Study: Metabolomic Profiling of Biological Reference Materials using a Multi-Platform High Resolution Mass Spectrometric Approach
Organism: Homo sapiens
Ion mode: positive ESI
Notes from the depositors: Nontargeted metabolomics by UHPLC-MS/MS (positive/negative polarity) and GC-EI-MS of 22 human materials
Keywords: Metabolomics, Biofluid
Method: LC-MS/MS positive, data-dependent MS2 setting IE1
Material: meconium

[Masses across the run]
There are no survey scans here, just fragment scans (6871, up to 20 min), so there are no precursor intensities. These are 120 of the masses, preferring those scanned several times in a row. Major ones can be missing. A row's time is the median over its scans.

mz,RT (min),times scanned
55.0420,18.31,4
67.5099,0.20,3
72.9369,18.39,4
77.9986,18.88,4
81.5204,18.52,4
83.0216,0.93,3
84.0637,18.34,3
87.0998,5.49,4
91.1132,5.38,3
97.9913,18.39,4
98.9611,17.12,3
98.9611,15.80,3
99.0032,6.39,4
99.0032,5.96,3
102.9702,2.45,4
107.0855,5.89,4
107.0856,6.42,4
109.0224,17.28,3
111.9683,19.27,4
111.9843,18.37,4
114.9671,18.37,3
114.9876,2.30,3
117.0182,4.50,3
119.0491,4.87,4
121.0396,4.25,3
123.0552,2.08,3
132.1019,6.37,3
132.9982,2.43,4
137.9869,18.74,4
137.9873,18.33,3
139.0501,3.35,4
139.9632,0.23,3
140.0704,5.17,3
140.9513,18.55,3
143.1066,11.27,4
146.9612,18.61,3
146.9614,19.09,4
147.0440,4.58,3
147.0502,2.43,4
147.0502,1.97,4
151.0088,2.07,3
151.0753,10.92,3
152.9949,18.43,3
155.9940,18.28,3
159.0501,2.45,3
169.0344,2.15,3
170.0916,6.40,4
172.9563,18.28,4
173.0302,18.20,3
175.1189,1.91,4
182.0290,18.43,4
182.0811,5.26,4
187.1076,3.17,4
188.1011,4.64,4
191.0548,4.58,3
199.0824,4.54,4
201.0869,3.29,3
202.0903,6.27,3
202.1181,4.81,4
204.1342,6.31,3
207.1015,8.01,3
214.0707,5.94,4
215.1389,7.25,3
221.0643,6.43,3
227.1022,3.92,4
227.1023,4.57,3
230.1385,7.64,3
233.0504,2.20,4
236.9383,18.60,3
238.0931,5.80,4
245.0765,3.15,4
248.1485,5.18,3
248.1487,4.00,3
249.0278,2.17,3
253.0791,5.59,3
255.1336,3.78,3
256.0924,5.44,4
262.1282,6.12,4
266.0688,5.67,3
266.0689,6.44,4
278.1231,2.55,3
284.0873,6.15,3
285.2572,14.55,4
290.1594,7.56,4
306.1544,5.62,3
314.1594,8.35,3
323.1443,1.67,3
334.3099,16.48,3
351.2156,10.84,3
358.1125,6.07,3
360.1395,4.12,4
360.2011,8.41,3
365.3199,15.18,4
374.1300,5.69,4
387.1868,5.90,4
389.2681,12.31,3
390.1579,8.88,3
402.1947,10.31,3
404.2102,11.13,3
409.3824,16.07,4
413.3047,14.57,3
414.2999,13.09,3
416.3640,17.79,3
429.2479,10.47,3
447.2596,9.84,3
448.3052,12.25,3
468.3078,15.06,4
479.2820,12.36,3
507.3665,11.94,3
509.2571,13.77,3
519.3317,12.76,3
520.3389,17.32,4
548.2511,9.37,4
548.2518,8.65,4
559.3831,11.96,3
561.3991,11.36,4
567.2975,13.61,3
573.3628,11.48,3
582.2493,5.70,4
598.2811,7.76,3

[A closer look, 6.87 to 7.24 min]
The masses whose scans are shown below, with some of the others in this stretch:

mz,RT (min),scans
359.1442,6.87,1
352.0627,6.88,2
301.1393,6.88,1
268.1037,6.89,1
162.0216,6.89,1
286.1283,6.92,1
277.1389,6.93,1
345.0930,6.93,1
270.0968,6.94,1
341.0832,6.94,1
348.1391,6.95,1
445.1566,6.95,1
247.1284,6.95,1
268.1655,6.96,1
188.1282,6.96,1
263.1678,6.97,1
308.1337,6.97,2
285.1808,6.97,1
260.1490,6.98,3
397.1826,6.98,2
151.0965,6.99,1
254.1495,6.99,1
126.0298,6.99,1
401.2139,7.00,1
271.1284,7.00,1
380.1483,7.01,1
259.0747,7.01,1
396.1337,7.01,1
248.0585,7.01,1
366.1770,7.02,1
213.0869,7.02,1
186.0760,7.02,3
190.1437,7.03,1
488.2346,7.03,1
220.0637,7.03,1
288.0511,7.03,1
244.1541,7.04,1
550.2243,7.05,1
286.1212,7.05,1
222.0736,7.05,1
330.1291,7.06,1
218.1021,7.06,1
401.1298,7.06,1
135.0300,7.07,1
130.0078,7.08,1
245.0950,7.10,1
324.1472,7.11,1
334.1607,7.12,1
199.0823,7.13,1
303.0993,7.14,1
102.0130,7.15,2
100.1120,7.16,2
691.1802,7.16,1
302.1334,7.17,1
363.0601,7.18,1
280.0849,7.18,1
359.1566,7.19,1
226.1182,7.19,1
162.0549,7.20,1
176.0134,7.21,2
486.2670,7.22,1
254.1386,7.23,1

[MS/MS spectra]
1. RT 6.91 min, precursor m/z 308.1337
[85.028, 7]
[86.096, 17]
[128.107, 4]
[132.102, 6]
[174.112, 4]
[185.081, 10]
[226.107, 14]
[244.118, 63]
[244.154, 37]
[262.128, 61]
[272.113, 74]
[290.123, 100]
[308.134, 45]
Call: Fragments: 290.123 C12H20NO7+, 272.113 C12H18NO6+. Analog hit: a known compound | CC(C)CC(NC(C=O)C(O)C(O)C(O)CO)C(=O)O | [M+H]+ | delta +13.9793 | +O -H2. Formula C12H21NO8, [M+H]+. The formula is firmer than the structure.

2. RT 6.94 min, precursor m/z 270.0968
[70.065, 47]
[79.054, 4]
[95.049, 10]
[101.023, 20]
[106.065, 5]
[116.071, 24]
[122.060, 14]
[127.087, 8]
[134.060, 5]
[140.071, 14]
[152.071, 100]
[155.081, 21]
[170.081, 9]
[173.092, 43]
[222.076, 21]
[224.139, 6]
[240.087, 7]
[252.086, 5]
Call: Ion formula probably C12H16NO6+.

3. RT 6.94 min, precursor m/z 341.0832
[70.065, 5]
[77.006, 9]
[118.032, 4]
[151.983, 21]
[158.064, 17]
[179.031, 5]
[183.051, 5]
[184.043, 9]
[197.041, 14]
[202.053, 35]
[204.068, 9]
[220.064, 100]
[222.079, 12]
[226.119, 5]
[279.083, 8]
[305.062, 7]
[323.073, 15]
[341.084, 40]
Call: Assigned product ions: 220.064 C8H14NO4S+, 202.053 C8H12NO3S+. Likely formula C11H20N2O6S2 ([M+H]+, ion C11H21N2O6S2+). Likely class: Carboxylic acids and derivatives.

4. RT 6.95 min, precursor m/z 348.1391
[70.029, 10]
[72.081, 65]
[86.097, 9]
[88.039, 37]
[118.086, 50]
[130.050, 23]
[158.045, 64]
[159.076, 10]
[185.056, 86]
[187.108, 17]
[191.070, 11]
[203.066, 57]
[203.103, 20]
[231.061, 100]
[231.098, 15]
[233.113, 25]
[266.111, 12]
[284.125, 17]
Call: Assigned product ions: 231.061 C8H11N2O6+, 185.056 C7H9N2O4+. Likely formula C13H21N3O8 ([M+H]+, ion C13H22N3O8+).
Candidates for C13H21N3O8 [M+H]+, with the chance of each: Asp-Asp-Val, CC(C)C(NC(=O)C(CC(=O)O)NC(=O)C(N)CC(=O)O)C(=O)O 0.47 | other 0.53

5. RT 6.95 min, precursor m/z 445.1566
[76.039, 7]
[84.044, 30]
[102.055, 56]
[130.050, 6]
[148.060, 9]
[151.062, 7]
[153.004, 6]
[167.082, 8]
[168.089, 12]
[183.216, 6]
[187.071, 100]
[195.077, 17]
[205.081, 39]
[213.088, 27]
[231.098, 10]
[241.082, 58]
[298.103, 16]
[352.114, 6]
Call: Fragments: 241.082 C10H13N2O5+, 187.071 C7H11N2O4+. Ion formula probably C17H25N4O10+.
Candidates for C17H24N4O10 [M+H]+, with the chance of each: C=C1CCN(C2OC(C(=O)NCC(=O)NC(CCC(=O)O)C(=O)O)C(O)C2O)C(=O)N1 0.06 | O=C(O)CCC(NC(=O)CNC(=O)C(CCC(=O)O)NC(=O)C1CCC(=O)N1)C(=O)O (in silico) 0.04 | O=C(O)CCC(NC(=O)C(CCC(=O)O)NC(=O)C1CCC(=O)N1)C(=O)NCC(=O)O (in silico) 0.03 | other 0.87

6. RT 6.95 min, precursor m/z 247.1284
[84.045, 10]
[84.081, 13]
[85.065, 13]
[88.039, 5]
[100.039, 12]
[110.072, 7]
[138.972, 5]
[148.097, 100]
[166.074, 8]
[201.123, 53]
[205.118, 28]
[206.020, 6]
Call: Fragment formulas: 205.118 C8H17N2O4+, 201.123 C9H17N2O3+, 148.097 C6H14NO3+. Likely formula C10H18N2O5 ([M+H]+, ion C10H19N2O5+). Likely class: Carboxylic acids and derivatives.

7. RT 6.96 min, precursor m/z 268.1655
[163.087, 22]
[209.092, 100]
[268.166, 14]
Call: Precursor loses C3H9N to 209.092. Ion formula probably C13H22N3O3+. Another ion of the same compound would help confirm this.

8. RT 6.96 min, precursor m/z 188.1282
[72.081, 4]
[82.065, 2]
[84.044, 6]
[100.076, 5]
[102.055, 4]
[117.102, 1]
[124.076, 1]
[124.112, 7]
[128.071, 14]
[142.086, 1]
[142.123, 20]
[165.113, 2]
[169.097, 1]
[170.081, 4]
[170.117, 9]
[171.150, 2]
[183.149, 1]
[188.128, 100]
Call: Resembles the [M+H]+ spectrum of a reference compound (CCCNC(CCC(=O)O)C(=O)O, m/z 190.1074); the precursor differs by +CH2 -O. That gives C9H17NO3 ([M+H]+). The scaffold is a hypothesis.

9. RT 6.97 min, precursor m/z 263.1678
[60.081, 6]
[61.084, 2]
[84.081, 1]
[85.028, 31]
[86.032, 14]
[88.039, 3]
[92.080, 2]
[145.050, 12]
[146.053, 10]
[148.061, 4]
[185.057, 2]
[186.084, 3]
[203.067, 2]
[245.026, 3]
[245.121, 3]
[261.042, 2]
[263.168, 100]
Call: Fragments with one fitting formula: 60.081 C3H10N+. No confident formula. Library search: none.

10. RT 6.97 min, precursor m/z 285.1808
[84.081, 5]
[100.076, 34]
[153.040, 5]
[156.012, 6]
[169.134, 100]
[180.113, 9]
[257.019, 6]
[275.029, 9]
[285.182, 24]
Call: Assigned product ions: 169.134 C9H17N2O+, 100.076 C5H10NO+, 84.081 C5H10N+. Likely formula C14H24N2O4 ([M+H]+, ion C14H25N2O4+).

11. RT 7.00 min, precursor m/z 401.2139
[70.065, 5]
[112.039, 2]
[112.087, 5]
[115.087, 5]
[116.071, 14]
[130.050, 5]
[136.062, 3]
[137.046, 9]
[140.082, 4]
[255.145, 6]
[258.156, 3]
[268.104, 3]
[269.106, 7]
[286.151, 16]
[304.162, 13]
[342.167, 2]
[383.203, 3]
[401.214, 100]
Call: Likely formula C16H28N6O6 ([M+H]+, ion C16H29N6O6+). Likely class: Polypeptides.

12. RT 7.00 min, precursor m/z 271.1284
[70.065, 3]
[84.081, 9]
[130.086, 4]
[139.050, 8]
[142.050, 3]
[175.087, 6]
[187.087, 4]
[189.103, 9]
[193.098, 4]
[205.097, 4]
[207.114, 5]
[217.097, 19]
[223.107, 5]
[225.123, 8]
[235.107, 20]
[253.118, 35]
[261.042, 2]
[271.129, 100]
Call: Assigned ions: 253.118 C12H17N2O4+, 235.107 C12H15N2O3+, 217.097 C12H13N2O2+, 189.103 C11H13N2O+. Likely formula C12H18N2O5 ([M+H]+, ion C12H19N2O5+). Likely class: Diazines.
Candidates for C12H18N2O5 [M+H]+, with the chance of each: OCC(O)C=Cc1cnc(CC(O)C(O)CO)cn1 0.27 | other 0.73

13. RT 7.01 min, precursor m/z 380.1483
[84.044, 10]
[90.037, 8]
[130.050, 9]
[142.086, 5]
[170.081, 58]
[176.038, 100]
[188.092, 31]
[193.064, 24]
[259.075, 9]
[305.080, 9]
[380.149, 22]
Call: Fragments: 176.038 C6H10NO3S+, 170.081 C8H12NO3+. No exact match. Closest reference: a known compound, CC(O)CNC(CCC(=O)NC(CS)C(=O)NCC(=O)O)C(=O)O ([M+H]+ 366.1329), shifted by +14.0157 (+CH2). So [M+H]+ of C14H25N3O7S. Most simply one more CH2 (methylated form or homolog), position undetermined. Treat the relationship as a lead only.

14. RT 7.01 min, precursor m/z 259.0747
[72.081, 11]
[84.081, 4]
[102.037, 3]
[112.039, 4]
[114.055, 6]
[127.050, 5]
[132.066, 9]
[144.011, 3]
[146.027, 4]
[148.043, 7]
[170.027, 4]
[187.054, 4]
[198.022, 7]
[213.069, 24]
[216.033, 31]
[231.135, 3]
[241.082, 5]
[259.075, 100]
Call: Assigned ions: 216.033 C8H10NO4S+, 213.069 C9H13N2O2S+, 72.081 C4H10N+. Composition C10H15N2O4S+; not identified further. Likely class: Carboxylic acids and derivatives.

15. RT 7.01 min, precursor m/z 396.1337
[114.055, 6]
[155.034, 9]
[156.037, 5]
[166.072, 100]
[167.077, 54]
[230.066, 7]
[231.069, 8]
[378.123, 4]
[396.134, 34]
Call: Fragments with one fitting formula: 166.072 C6H8N5O+, 155.034 C7H7O4+, 114.055 C5H8NO2+. Formula candidates: C16H22N5O5S+ 0.44. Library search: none.

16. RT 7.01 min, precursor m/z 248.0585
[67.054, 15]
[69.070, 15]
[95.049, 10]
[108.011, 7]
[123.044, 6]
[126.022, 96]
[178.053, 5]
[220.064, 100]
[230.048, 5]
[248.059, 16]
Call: Assigned product ions: 220.064 C8H14NO4S+, 126.022 C2H8NO3S+, 69.070 C5H9+, 67.054 C5H7+. Composition C9H14NO5S+; not identified further.

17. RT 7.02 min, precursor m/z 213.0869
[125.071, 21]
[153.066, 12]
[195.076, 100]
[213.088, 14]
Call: Composition C9H13N2O4+; not identified further. Likely class: Carboxylic acids and derivatives.

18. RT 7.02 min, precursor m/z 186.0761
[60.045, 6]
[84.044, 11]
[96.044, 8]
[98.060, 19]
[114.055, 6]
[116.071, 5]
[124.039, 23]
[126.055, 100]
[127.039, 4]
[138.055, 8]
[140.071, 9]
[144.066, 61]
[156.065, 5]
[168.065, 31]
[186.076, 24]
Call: Assigned ions: 168.065 C8H10NO3+, 144.066 C6H10NO3+, 126.055 C6H8NO2+, 124.039 C6H6NO2+, 98.060 C5H8NO+, 84.044 C4H6NO+. Composition C8H12NO4+; not identified further.

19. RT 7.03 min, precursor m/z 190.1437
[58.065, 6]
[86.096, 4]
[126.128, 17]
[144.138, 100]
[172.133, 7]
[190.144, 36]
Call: Assigned product ions: 144.138 C8H18NO+, 126.128 C8H16N+. Likely formula C9H19NO3 ([M+H]+, ion C9H20NO3+). Likely class: Carboxylic acids and derivatives.
Candidates for C9H19NO3 [M+H]+, with the chance of each: 2-(2-hydroxypropylamino)-3-methylpentanoic acid, CCC(C)C(NCC(C)O)C(=O)O 0.19 | 2-(2-hydroxypropylamino)hexanoic acid, CCCCC(NCC(C)O)C(=O)O 0.13 | 2-(2-hydroxypropylamino)-4-methylpentanoic acid, CC(C)CC(NCC(C)O)C(=O)O 0.04 | other 0.64

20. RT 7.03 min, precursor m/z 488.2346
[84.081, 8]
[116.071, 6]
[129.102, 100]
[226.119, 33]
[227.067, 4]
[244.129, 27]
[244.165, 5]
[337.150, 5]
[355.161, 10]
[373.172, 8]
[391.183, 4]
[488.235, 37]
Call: Likely Ac-SDKP, CC(=O)NC(CO)C(=O)NC(CC(=O)O)C(=O)NC(CCCCN)C(=O)N1CCCC1C(=O)O or a close isomer (C20H33N5O9, [M+H]+). Likely class: Polypeptides.

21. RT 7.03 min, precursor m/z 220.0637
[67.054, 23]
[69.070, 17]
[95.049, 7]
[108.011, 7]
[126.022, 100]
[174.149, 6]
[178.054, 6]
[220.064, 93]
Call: Fragments: 126.022 C2H8NO3S+, 67.054 C5H7+. Composition C8H14NO4S+; not identified further. Likely class: Fatty Acyls.

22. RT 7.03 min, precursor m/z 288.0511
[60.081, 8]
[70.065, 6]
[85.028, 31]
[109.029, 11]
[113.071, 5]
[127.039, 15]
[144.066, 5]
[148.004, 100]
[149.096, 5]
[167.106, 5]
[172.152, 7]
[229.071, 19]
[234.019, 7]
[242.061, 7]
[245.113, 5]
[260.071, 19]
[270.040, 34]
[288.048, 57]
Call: Precursor loses H2O to 270.040. Fragments with one fitting formula: 113.071 C5H9N2O+, 109.029 C6H5O2+, 85.028 C4H5O2+, 70.065 C4H8N+, 60.081 C3H10N+. Commonly read as 85.028 (the acylcarnitine marker), though other structures fit. No confident formula. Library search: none.

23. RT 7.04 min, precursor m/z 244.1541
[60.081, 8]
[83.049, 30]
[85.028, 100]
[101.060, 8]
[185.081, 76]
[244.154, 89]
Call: CAR 5:1, C12H22NO4, [M]+ (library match). Double-bond position and branching are not determined. Belongs to acylcarnitine.

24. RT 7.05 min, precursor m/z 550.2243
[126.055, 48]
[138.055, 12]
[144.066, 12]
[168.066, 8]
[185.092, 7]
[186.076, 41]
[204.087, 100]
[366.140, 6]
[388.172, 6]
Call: Composition C22H36N3O13+; not identified further. Likely class: Organooxygen compounds.

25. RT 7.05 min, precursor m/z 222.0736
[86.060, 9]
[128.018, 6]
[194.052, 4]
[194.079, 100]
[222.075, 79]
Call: Precursor loses CO to 194.079. Fragment formulas: 194.079 C8H13NNaO3+, 86.060 C4H8NO+. Ion formula probably C9H13NNaO4+.

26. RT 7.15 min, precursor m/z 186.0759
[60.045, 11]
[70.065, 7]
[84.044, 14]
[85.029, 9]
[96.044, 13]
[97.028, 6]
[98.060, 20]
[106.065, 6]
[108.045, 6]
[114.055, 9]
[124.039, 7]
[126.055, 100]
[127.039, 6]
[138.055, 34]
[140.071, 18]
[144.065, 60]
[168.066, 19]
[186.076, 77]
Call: Composition C8H12NO4+; not identified further. May be an in-source fragment.

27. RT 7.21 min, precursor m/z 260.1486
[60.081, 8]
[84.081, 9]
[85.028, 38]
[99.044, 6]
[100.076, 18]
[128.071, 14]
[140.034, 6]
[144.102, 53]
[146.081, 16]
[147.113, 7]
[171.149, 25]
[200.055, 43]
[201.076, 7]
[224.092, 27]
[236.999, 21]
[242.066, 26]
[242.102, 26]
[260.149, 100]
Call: [M+H]+ of CAR 5:1;O, C12H21NO5 (rule-based lipid annotation).

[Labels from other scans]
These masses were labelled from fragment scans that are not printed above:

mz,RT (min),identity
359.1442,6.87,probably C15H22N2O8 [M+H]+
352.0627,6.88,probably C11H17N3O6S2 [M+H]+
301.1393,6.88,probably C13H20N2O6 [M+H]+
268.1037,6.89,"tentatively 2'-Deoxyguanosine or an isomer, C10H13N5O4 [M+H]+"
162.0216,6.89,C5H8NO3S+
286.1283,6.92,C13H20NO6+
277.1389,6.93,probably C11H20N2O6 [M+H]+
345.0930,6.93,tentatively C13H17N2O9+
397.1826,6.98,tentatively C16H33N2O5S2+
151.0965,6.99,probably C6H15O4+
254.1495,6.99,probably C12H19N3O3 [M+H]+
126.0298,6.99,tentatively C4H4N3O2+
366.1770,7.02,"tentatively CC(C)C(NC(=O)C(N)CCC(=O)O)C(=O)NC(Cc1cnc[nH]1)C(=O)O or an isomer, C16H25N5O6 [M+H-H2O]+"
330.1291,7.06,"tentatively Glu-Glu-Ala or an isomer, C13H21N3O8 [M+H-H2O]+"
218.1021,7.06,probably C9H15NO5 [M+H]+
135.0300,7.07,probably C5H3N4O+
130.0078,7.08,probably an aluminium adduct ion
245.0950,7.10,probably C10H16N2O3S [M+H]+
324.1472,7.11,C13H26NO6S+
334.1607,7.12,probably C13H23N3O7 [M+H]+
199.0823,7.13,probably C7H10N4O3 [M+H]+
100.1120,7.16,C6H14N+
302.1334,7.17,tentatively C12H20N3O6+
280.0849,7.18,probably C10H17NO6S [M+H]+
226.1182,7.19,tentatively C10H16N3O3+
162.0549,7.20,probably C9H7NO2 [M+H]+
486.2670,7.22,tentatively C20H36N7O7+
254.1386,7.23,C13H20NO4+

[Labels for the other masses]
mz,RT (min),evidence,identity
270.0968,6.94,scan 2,tentatively C12H16NO6+
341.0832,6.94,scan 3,probably C11H20N2O6S2 [M+H]+
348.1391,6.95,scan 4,probably C13H21N3O8 [M+H]+
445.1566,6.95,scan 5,tentatively C17H25N4O10+
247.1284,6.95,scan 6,probably C10H18N2O5 [M+H]+
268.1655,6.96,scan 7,tentatively C13H22N3O3+
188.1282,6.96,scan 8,probably C9H17NO3 [M+H]+
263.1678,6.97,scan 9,unassigned
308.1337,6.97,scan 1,probably C12H21NO8 [M+H]+
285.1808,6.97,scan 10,probably C14H24N2O4 [M+H]+
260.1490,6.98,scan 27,"CAR 5:1;O, C12H21NO5 [M+H]+"
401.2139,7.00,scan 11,probably C16H28N6O6 [M+H]+
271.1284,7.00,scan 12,probably C12H18N2O5 [M+H]+
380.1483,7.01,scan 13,probably C14H25N3O7S [M+H]+
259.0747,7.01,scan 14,C10H15N2O4S+
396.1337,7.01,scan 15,unassigned
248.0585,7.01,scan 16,C9H14NO5S+
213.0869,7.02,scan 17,C9H13N2O4+
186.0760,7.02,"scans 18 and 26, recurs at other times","C8H12NO4+ (perhaps background, or a peak's tail)"
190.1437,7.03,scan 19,probably C9H19NO3 [M+H]+
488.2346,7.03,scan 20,"likely Ac-SDKP or an isomer, C20H33N5O9 [M+H]+"
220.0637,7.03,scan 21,C8H14NO4S+
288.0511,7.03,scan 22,unassigned
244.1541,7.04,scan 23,"putatively CAR 5:1, C12H22NO4 [M]+"
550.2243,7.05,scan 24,C22H36N3O13+
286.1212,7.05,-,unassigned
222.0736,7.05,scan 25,tentatively C9H13NNaO4+
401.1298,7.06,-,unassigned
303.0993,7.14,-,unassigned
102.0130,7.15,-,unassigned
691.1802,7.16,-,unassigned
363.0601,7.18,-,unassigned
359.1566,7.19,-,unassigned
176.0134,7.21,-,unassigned